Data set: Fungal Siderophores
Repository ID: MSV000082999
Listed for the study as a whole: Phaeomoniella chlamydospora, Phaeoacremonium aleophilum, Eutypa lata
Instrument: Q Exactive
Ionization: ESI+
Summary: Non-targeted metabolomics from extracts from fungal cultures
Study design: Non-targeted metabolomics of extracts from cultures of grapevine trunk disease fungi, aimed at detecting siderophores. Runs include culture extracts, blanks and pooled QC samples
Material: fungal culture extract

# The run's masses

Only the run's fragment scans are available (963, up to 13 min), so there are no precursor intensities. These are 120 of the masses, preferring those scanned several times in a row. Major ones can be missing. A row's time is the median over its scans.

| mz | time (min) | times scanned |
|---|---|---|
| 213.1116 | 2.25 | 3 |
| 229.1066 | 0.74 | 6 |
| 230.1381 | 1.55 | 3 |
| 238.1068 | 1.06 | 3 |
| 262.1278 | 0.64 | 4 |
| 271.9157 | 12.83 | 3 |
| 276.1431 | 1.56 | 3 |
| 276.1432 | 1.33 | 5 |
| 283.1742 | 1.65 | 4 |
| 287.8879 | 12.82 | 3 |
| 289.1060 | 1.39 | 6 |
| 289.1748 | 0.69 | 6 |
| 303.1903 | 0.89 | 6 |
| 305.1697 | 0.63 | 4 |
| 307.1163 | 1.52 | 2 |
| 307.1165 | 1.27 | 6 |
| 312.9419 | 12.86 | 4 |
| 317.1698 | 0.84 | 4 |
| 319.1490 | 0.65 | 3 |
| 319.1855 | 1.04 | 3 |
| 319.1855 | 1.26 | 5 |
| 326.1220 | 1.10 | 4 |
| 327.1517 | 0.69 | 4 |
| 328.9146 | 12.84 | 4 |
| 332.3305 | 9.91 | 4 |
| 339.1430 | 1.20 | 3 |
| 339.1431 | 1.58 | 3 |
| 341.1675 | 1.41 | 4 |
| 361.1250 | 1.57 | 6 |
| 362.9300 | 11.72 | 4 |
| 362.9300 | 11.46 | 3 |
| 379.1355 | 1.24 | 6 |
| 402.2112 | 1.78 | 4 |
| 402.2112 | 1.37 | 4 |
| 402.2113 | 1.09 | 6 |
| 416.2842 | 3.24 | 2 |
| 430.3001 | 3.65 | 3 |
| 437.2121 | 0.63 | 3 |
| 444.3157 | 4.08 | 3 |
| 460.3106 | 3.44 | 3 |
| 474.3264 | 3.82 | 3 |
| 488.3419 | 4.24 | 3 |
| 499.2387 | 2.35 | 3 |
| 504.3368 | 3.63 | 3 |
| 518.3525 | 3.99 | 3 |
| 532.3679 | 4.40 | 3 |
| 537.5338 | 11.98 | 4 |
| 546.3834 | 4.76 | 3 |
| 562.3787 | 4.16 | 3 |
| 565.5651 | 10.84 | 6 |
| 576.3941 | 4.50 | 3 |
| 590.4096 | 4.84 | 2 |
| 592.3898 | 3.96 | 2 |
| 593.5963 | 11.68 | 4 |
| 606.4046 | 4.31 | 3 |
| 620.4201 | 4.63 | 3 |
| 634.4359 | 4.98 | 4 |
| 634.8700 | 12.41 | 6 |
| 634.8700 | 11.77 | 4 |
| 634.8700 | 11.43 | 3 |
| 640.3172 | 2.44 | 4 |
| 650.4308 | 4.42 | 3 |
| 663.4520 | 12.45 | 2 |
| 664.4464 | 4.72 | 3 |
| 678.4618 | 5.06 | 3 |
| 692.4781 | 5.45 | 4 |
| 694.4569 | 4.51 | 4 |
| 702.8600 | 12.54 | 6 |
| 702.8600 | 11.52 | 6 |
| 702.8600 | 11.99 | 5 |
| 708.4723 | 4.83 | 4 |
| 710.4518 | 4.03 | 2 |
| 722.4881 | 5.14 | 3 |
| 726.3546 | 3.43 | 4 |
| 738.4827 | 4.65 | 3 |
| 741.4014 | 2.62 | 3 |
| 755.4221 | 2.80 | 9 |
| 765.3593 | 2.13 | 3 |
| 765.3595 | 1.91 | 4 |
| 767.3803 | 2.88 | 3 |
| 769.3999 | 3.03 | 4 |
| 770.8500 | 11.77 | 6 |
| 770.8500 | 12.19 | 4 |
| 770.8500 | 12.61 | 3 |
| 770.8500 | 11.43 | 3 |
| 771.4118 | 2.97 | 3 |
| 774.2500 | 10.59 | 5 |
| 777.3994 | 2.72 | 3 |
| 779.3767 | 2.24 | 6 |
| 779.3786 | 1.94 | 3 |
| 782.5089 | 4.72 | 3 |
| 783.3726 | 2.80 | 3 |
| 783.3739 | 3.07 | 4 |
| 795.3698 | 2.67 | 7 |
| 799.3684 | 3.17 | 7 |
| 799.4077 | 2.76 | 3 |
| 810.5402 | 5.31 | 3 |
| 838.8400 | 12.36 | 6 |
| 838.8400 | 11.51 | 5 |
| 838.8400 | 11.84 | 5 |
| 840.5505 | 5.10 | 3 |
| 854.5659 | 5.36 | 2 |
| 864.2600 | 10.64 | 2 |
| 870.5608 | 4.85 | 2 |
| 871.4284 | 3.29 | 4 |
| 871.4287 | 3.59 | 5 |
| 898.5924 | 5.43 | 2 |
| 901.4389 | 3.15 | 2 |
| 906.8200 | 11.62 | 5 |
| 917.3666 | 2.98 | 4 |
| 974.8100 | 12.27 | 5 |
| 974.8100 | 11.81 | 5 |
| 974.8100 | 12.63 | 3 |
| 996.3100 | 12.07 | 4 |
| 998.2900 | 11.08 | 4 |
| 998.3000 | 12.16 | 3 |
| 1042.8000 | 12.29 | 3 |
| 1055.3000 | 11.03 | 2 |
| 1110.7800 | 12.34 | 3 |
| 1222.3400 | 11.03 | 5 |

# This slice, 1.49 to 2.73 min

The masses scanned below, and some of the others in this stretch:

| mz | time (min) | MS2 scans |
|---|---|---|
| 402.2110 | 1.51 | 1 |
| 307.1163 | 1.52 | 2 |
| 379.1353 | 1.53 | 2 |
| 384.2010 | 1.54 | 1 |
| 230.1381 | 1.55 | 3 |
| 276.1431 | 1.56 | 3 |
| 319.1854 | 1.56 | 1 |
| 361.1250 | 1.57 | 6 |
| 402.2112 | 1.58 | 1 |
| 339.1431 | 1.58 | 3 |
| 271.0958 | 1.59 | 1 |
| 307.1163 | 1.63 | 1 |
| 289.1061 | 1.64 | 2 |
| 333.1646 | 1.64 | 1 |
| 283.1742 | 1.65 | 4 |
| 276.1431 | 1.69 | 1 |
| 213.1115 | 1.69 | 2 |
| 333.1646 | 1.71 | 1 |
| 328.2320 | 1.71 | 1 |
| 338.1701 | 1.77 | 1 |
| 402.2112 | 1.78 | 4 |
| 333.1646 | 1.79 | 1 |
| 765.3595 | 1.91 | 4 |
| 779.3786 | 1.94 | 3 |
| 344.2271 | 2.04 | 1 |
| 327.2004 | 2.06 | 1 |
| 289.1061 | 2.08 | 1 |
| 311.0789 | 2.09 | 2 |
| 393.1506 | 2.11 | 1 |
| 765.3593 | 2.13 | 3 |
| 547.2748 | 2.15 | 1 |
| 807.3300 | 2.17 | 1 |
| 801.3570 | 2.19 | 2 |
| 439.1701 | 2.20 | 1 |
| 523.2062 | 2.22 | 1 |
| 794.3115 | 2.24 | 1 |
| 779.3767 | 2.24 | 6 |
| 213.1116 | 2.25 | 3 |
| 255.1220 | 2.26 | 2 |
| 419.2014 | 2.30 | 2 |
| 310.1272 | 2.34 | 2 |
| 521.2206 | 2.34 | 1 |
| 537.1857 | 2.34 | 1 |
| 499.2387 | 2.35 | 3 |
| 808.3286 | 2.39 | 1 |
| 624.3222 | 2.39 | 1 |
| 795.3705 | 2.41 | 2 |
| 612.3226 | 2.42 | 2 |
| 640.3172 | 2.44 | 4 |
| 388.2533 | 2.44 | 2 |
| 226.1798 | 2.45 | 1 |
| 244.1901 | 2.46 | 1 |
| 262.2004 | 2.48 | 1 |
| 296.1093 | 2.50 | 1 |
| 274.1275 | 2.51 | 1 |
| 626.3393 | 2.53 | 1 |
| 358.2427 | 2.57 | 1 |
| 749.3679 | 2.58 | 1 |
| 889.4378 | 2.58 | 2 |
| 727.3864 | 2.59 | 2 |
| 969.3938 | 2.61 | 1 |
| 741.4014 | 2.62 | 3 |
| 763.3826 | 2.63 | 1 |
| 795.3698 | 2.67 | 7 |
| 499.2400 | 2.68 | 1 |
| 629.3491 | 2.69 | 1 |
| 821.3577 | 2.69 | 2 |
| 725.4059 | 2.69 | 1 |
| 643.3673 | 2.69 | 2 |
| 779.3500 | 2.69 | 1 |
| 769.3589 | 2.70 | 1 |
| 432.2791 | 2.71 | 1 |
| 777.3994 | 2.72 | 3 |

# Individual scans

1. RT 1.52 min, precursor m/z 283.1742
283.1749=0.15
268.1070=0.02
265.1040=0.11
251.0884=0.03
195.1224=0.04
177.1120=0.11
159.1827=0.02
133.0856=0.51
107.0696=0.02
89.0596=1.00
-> Fragment formulas: 177.1120 C8H17O4+, 133.0856 C6H13O3+, 89.0596 C4H9O2+. [M+H]+ of C12H26O7, probably Hexaethylene glycol, OCCOCCOCCOCCOCCOCCO. (p = 0.82).
Structure candidates for C12H26O7 [M+H]+, most likely first: 0.82 Hexaethylene glycol, OCCOCCOCCOCCOCCOCCO; 0.18 something else

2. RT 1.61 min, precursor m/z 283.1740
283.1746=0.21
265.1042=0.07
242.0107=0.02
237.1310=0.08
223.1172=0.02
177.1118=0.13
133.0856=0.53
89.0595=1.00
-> Assigned ions: 177.1118 C8H17O4+, 133.0856 C6H13O3+, 89.0595 C4H9O2+. [M+H]+ of C12H26O7, probably Hexaethylene glycol, OCCOCCOCCOCCOCCOCCO. (p = 0.82). Class: Organooxygen compounds.
Structure candidates for C12H26O7 [M+H]+, most likely first: 0.82 Hexaethylene glycol, OCCOCCOCCOCCOCCOCCO; 0.18 something else

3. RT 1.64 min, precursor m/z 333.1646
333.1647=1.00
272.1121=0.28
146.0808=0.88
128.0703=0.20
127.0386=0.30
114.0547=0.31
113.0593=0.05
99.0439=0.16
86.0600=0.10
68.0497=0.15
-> By mass alone: 146.0808 C6H12NO3+, 128.0703 C6H10NO2+, 127.0386 C6H7O3+, 114.0547 C5H8NO2+, 99.0439 C5H7O2+. Formula: undetermined. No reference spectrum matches.

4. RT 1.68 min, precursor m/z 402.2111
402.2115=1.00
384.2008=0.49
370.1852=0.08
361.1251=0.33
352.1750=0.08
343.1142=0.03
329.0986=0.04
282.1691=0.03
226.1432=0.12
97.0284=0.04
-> Precursor loses H2O to 384.2008, CH4O to 370.1852. Assigned product ions: 384.2008 C19H30NO7+, 352.1750 C18H26NO6+, 226.1432 C12H20NO3+. Best ion formula, uncertain: C19H32NO8+. (p = 0.66)

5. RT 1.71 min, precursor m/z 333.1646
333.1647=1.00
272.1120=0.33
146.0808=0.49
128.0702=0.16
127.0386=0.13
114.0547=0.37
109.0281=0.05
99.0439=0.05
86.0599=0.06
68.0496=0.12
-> By mass alone: 146.0808 C6H12NO3+, 128.0702 C6H10NO2+, 127.0386 C6H7O3+, 114.0547 C5H8NO2+, 68.0496 C4H6N+. Formula candidates: C14H25N2O7+, score 0.73. The first would be C14H24N2O7 as [M+H]+. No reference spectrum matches.

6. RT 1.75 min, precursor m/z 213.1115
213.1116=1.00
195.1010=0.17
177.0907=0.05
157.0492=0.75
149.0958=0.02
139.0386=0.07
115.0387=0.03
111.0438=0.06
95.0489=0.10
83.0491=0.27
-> The ion is C11H17O4+. (p = 1.00)

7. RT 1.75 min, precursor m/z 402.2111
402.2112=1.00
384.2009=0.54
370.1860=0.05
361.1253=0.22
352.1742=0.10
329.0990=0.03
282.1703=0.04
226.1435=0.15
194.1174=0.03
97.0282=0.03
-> Precursor loses H2O to 384.2009. Assigned product ions: 384.2009 C19H30NO7+, 352.1742 C18H26NO6+, 226.1435 C12H20NO3+. Likely formula C19H31NO8 ([M+H]+, ion C19H32NO8+). (p = 0.74)

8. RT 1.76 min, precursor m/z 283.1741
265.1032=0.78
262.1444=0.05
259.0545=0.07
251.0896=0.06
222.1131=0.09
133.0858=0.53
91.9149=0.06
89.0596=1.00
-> [M+H]+ of C12H26O7; best candidate, uncertain: Hexaethylene glycol, OCCOCCOCCOCCOCCOCCO. (p = 0.66).
Structure candidates for C12H26O7 [M+H]+, most likely first: 0.66 Hexaethylene glycol, OCCOCCOCCOCCOCCOCCO; 0.34 something else

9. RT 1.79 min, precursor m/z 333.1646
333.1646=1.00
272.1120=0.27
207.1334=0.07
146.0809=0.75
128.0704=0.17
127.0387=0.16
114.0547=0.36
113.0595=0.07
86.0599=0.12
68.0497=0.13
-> By mass alone: 146.0809 C6H12NO3+, 128.0704 C6H10NO2+, 127.0387 C6H7O3+, 114.0547 C5H8NO2+, 68.0497 C4H6N+. Formula candidates: C14H25N2O7+, score 0.75. The first would be C14H24N2O7 as [M+H]+. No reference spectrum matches.

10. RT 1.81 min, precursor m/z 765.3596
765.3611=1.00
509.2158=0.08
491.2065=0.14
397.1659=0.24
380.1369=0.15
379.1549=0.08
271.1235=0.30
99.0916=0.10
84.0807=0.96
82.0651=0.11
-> By mass alone: 99.0916 C5H11N2+, 84.0807 C5H10N+, 82.0651 C5H8N+. Often a marker: 84.0807 (lysine or pipecolate immonium); isomers are possible. Formula: undetermined. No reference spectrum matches.

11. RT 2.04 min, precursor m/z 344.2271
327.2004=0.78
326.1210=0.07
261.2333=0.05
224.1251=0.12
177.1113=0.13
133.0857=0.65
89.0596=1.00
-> heptaethylene glycol, OCCOCCOCCOCCOCCOCCOCCO; C14H30O8, [M+NH4]+. No standard was run. (p = 0.94).
Structure candidates for C14H30O8 [M+NH4]+, most likely first: 0.94 heptaethylene glycol, OCCOCCOCCOCCOCCOCCOCCO; 0.06 something else

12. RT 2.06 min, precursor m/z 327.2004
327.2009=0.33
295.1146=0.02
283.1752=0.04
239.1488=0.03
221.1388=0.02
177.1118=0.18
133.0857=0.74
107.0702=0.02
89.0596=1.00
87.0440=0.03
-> Appears at about the same time as scan 11, and together they fit one molecule, C14H30O8, as [M+NH4]+ there and [M+H]+ here. The ion is then C14H31O8+.

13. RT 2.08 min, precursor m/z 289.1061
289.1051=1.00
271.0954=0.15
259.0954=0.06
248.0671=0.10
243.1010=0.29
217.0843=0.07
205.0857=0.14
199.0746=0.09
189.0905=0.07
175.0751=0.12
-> Assigned ions: 271.0954 C16H15O4+, 243.1010 C15H15O3+, 205.0857 C12H13O3+, 199.0746 C13H11O2+, 189.0905 C12H13O2+, 175.0751 C11H11O2+. The ion is C16H17O5+. (p = 0.98)

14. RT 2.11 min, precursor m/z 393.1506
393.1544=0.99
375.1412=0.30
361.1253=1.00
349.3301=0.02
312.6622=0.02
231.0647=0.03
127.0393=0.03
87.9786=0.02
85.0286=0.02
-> Precursor loses H2O to 375.1412, CH4O to 361.1253. Formula candidates: C18H26NaO8+, score 0.46; C13H30O11P+, score 0.15. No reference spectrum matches.

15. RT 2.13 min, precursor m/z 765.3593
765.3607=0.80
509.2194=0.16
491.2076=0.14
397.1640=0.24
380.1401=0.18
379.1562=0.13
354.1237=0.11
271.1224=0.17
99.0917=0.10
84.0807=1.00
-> By mass alone: 99.0917 C5H11N2+, 84.0807 C5H10N+. Often a marker: 84.0807 (lysine or pipecolate immonium); isomers are possible. Formula: undetermined. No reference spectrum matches.

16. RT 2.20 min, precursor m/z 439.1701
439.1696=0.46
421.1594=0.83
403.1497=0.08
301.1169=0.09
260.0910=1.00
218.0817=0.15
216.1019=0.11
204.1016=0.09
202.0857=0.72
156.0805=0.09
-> Fragments: 421.1594 C20H25N2O8+, 260.0910 C14H14NO4+, 218.0817 C12H12NO3+, 202.0857 C12H12NO2+. Best ion formula, uncertain: C20H27N2O9+. (p = 0.85)

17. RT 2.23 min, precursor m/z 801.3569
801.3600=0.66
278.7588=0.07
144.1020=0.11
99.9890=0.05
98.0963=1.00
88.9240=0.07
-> By mass alone: 144.1020 C7H14NO2+, 98.0963 C6H12N+. Formula: undetermined. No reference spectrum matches.

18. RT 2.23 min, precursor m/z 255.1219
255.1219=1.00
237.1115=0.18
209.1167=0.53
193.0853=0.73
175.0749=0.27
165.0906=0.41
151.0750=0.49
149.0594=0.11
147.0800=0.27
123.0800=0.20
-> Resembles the [M+H]+ spectrum of 7,8-dihydroxy-3,5,7-trimethyl-8,8a-dihydro-1H-isochromen-6(7H)-one (CC1=CC2=C(C)C(=O)C(C)(O)C(O)C2CO1, m/z 225.1121); the precursor differs by +CH2O. That gives C13H18O5 ([M+H]+). Treat the relationship as a lead only.

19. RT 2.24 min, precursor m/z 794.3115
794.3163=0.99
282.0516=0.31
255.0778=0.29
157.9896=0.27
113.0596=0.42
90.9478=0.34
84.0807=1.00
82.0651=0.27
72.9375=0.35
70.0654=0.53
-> By mass alone: 113.0596 C6H9O2+, 84.0807 C5H10N+, 82.0651 C5H8N+, 70.0654 C4H8N+. Often a marker: 84.0807 (lysine or pipecolate immonium), 70.0654 (proline immonium); isomers are possible. Formula: undetermined. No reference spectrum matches.

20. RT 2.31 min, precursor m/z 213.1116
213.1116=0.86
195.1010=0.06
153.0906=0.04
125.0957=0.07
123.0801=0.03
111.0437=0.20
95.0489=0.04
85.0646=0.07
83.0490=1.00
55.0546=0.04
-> Likely formula C11H16O4 ([M+H]+, ion C11H17O4+). (p = 0.76).
Structure candidates for C11H16O4 [M+H]+, most likely first: 0.24 CC(C)=CC(=O)C1CC(O)C2OC2C1O; 0.76 something else

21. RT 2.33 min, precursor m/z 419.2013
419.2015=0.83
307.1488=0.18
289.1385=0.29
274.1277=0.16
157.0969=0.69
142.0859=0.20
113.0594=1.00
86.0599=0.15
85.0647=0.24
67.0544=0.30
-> Peaks explained: 157.0969 C7H13N2O2+, 113.0594 C6H9O2+, 67.0544 C5H7+. Likely formula C18H30N2O9 ([M+H]+, ion C18H31N2O9+). (p = 0.78)

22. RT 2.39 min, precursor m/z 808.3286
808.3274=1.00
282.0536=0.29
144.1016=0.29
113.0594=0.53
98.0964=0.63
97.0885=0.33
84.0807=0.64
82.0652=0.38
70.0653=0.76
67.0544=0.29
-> By mass alone: 113.0594 C6H9O2+, 98.0964 C6H12N+, 84.0807 C5H10N+, 82.0652 C5H8N+, 70.0653 C4H8N+. Often a marker: 84.0807 (lysine or pipecolate immonium), 70.0653 (proline immonium); isomers are possible. Formula: undetermined. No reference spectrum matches.

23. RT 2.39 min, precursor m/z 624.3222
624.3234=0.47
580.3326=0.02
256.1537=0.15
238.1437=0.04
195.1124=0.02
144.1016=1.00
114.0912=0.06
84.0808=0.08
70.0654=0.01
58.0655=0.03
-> Formula candidates: C28H50NO14+, score 0.54. If C28H50NO14+: assigned ions: 256.1537 C13H22NO4+, 238.1437 C13H20NO3+. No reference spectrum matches.

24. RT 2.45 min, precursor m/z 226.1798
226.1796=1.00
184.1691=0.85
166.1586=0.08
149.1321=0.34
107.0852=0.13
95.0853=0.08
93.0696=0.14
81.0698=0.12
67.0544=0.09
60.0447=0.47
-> Fragments: 184.1691 C11H22NO+, 60.0447 C2H6NO+. The ion is C13H24NO2+. (p = 1.00)

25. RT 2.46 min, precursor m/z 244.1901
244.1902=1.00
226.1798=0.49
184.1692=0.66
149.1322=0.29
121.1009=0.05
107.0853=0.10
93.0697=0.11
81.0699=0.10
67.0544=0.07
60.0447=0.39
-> Fragment formulas: 226.1798 C13H24NO2+, 184.1692 C11H22NO+, 149.1322 C11H17+, 93.0697 C7H9+, 81.0699 C6H9+, 60.0447 C2H6NO+. The ion is C13H26NO3+. (p = 0.99)

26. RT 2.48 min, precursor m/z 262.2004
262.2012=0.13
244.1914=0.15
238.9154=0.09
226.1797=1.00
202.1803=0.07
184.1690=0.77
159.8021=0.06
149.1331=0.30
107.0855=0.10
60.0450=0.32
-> Peaks explained: 226.1797 C13H24NO2+, 202.1803 C11H24NO2+, 184.1690 C11H22NO+, 149.1331 C11H17+, 107.0855 C8H11+, 60.0450 C2H6NO+. Likely formula C13H27NO4 ([M+H]+, ion C13H28NO4+). (p = 0.95)

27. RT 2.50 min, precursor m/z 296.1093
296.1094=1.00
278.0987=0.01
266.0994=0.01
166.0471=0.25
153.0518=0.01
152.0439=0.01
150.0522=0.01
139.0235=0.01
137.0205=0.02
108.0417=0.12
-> The ion is C12H19NNaO6+. Another ion of the same compound would help confirm this. (p = 0.95)

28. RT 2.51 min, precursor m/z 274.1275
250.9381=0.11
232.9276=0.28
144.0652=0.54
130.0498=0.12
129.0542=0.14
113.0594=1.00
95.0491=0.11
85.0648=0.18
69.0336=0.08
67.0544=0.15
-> Assigned ions: 144.0652 C6H10NO3+, 113.0594 C6H9O2+. The ion is C12H20NO6+. (p = 0.97)

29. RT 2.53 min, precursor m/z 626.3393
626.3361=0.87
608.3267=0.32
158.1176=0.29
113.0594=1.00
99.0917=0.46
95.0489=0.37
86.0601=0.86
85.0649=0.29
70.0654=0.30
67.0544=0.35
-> Formula candidates: C32H49N3NaO8+, score 0.55; C38H45FN3O4+, score 0.34. The first would be C32H49N3O8 as [M+Na]+. If C32H49N3NaO8+: fragments: 113.0594 C6H9O2+, 99.0917 C5H11N2+, 86.0601 C4H8NO+. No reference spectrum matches.

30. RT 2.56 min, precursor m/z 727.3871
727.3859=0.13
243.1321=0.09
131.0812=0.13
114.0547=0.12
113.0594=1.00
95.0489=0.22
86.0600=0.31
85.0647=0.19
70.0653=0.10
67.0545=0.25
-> Level 2: desferricoprogen B | C33H54N6O12 | [M+H]+ | CC(=CC(=O)N(O)CCCC(N)C(=O)OCCC(C)=CC(=O)N(O)CCCC1NC(=O)C(CCCN(O)C(=O)C=C(C)CCO)NC1=O)CCO. Compound class: Organic acids and derivatives / Carboxylic acids and derivatives.

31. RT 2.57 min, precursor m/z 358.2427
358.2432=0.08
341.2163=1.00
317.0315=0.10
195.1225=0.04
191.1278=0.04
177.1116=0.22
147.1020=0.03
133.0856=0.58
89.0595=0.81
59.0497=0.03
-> Fragments: 341.2163 C15H33O8+, 133.0856 C6H13O3+, 89.0595 C4H9O2+. Likely formula C15H32O8 ([M+NH4]+, ion C15H36NO8+). (p = 0.98) Class: Organooxygen compounds.

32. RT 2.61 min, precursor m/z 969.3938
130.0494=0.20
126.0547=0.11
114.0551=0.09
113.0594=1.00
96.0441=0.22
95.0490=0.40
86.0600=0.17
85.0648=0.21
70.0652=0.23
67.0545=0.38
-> By mass alone: 113.0594 C6H9O2+, 96.0441 C5H6NO+, 95.0490 C6H7O+, 70.0652 C4H8N+, 67.0545 C5H7+. Often a marker: 70.0652 (proline immonium); isomers are possible. Formula: undetermined. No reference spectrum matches.

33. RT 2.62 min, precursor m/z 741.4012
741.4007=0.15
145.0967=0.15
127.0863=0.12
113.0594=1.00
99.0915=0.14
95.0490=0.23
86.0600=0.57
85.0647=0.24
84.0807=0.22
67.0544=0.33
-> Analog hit: desferricoprogen B | CC(=CC(=O)N(O)CCCC(N)C(=O)OCCC(C)=CC(=O)N(O)CCCC1NC(=O)C(CCCN(O)C(=O)C=C(C)CCO)NC1=O)CCO | [M+H]+ | delta +14.0157 | +CH2. So [M+H]+ of C34H56N6O12. Likely change: one more CH2 (methylated form or homolog).

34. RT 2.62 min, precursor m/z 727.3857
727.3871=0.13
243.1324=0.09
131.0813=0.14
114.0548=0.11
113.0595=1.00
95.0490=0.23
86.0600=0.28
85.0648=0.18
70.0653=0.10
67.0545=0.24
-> Putatively desferricoprogen B (C33H54N6O12, [M+H]+): CC(=CC(=O)N(O)CCCC(N)C(=O)OCCC(C)=CC(=O)N(O)CCCC1NC(=O)C(CCCN(O)C(=O)C=C(C)CCO)NC1=O)CCO. Belongs to Carboxylic acids and derivatives.

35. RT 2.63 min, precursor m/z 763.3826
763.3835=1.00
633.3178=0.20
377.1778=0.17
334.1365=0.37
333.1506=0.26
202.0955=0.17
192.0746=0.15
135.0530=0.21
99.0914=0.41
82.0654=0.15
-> Appears at about the same time as scan 33, and the two masses fit one molecule, C34H56N6O12, as [M+H]+ there and [M+Na]+ here. That would make the ion C34H56N6NaO12+.

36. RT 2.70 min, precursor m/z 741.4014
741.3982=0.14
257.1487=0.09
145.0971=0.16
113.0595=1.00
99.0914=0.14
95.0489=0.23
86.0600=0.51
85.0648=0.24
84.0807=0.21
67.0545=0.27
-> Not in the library, but it fragments like desferricoprogen B (CC(=CC(=O)N(O)CCCC(N)C(=O)OCCC(C)=CC(=O)N(O)CCCC1NC(=O)C(CCCN(O)C(=O)C=C(C)CCO)NC1=O)CCO) offset by +14.0157 = +CH2. So [M+H]+ of C34H56N6O12. Probably one more CH2 (methylated form or homolog); the site is not known. The link is tentative.

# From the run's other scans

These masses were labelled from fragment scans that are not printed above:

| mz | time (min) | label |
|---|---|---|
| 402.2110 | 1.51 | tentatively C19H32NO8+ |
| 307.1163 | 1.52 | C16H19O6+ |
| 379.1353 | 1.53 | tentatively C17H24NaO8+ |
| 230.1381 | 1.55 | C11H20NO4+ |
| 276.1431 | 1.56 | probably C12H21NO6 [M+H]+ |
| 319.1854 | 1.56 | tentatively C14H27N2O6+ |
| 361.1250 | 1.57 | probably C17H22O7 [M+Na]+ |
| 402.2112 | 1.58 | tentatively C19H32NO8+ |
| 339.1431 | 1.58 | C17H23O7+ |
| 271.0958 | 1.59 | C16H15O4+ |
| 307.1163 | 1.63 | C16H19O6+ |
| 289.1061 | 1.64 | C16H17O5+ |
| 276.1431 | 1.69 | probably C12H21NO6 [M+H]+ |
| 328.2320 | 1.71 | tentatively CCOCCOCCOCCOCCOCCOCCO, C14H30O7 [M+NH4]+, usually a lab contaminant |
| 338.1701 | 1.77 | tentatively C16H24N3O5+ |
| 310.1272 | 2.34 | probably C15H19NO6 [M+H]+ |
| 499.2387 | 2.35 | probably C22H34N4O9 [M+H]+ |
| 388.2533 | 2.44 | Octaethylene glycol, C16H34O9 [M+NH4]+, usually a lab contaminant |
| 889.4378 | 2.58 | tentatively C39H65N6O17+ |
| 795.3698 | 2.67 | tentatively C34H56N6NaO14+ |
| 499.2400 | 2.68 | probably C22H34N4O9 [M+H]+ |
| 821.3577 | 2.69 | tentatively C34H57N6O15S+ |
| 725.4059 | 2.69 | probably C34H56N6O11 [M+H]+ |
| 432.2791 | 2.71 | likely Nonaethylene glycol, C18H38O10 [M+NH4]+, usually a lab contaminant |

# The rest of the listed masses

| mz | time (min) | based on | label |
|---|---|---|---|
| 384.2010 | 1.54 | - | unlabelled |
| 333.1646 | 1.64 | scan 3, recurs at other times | unlabelled (perhaps background, or a peak's tail) |
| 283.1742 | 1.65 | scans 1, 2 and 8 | likely Hexaethylene glycol, C12H26O7 [M+H]+, usually a lab contaminant |
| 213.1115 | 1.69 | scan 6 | C11H17O4+ |
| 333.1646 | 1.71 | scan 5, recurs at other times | unlabelled (perhaps background, or a peak's tail) |
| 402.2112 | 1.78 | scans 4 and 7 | probably C19H31NO8 [M+H]+ |
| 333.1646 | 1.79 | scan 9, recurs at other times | unlabelled (perhaps background, or a peak's tail) |
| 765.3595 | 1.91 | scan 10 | unlabelled |
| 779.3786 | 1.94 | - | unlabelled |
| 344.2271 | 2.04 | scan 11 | heptaethylene glycol, C14H30O8 [M+NH4]+, usually a lab contaminant |
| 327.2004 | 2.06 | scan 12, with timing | probably [M+H]+ of the molecule that gives 344.2271 (heptaethylene glycol), usually a lab contaminant |
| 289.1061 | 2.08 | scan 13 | C16H17O5+ |
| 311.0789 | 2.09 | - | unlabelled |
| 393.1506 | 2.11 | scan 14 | unlabelled |
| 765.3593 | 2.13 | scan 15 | unlabelled |
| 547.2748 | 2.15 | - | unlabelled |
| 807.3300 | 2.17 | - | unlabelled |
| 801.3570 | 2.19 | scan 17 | unlabelled |
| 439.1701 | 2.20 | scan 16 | tentatively C20H27N2O9+ |
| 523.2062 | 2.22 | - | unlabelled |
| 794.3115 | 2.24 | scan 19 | unlabelled |
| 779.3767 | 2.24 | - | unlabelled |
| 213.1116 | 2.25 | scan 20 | probably C11H16O4 [M+H]+ |
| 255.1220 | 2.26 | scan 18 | probably C13H18O5 [M+H]+ |
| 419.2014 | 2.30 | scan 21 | probably C18H30N2O9 [M+H]+ |
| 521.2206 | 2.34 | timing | probably [M+Na]+ of the molecule that gives 499.2387 (C22H34N4O9) |
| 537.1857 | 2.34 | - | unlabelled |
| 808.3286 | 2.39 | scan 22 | unlabelled |
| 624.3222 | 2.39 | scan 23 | unlabelled |
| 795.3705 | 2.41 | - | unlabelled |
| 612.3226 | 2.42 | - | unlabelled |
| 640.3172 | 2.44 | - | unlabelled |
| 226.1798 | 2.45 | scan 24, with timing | probably [M+H-2H2O]+ of the molecule that gives 262.2004 (C13H27NO4) |
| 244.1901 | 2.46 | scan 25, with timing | probably [M+H-H2O]+ of the molecule that gives 262.2004 (C13H27NO4) |
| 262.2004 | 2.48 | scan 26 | probably C13H27NO4 [M+H]+ |
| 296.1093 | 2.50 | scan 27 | probably C12H19NNaO6+ |
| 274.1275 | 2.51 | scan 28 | C12H20NO6+ |
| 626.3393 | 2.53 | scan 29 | unlabelled |
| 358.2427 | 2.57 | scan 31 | probably C15H32O8 [M+NH4]+, in a PEG-type series, so probably a contaminant |
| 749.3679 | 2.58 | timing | probably [M+Na]+ of the molecule that gives 727.3864 (putatively desferricoprogen B) |
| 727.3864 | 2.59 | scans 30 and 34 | putatively desferricoprogen B, C33H54N6O12 [M+H]+ |
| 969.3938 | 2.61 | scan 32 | unlabelled |
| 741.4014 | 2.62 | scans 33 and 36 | probably C34H56N6O12 [M+H]+ |
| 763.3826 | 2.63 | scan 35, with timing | probably [M+Na]+ of the molecule that gives 741.4014 (C34H56N6O12) |
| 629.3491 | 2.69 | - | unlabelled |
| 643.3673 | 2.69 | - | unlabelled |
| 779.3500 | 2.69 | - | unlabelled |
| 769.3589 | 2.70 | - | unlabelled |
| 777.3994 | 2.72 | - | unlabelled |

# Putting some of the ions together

- At 2.04 min, 2 masses probably come from one molecule, heptaethylene glycol (C14H30O8), usually a lab contaminant: 344.2271 [M+NH4]+ and 327.2004 [M+H]+.
- At 2.35 min, 2 masses probably come from one molecule, C22H34N4O9: 499.2387 [M+H]+ and 521.2206 [M+Na]+.
- At 2.48 min, 3 masses probably come from one molecule, C13H27NO4: 262.2004 [M+H]+, 244.1901 [M+H-H2O]+ and 226.1798 [M+H-2H2O]+.
- At 2.59 min, 2 masses probably come from one molecule, putatively desferricoprogen B (C33H54N6O12): 727.3864 [M+H]+ and 749.3679 [M+Na]+.
- At 2.62 min, 2 masses probably come from one molecule, C34H56N6O12: 741.4014 [M+H]+ and 763.3826 [M+Na]+.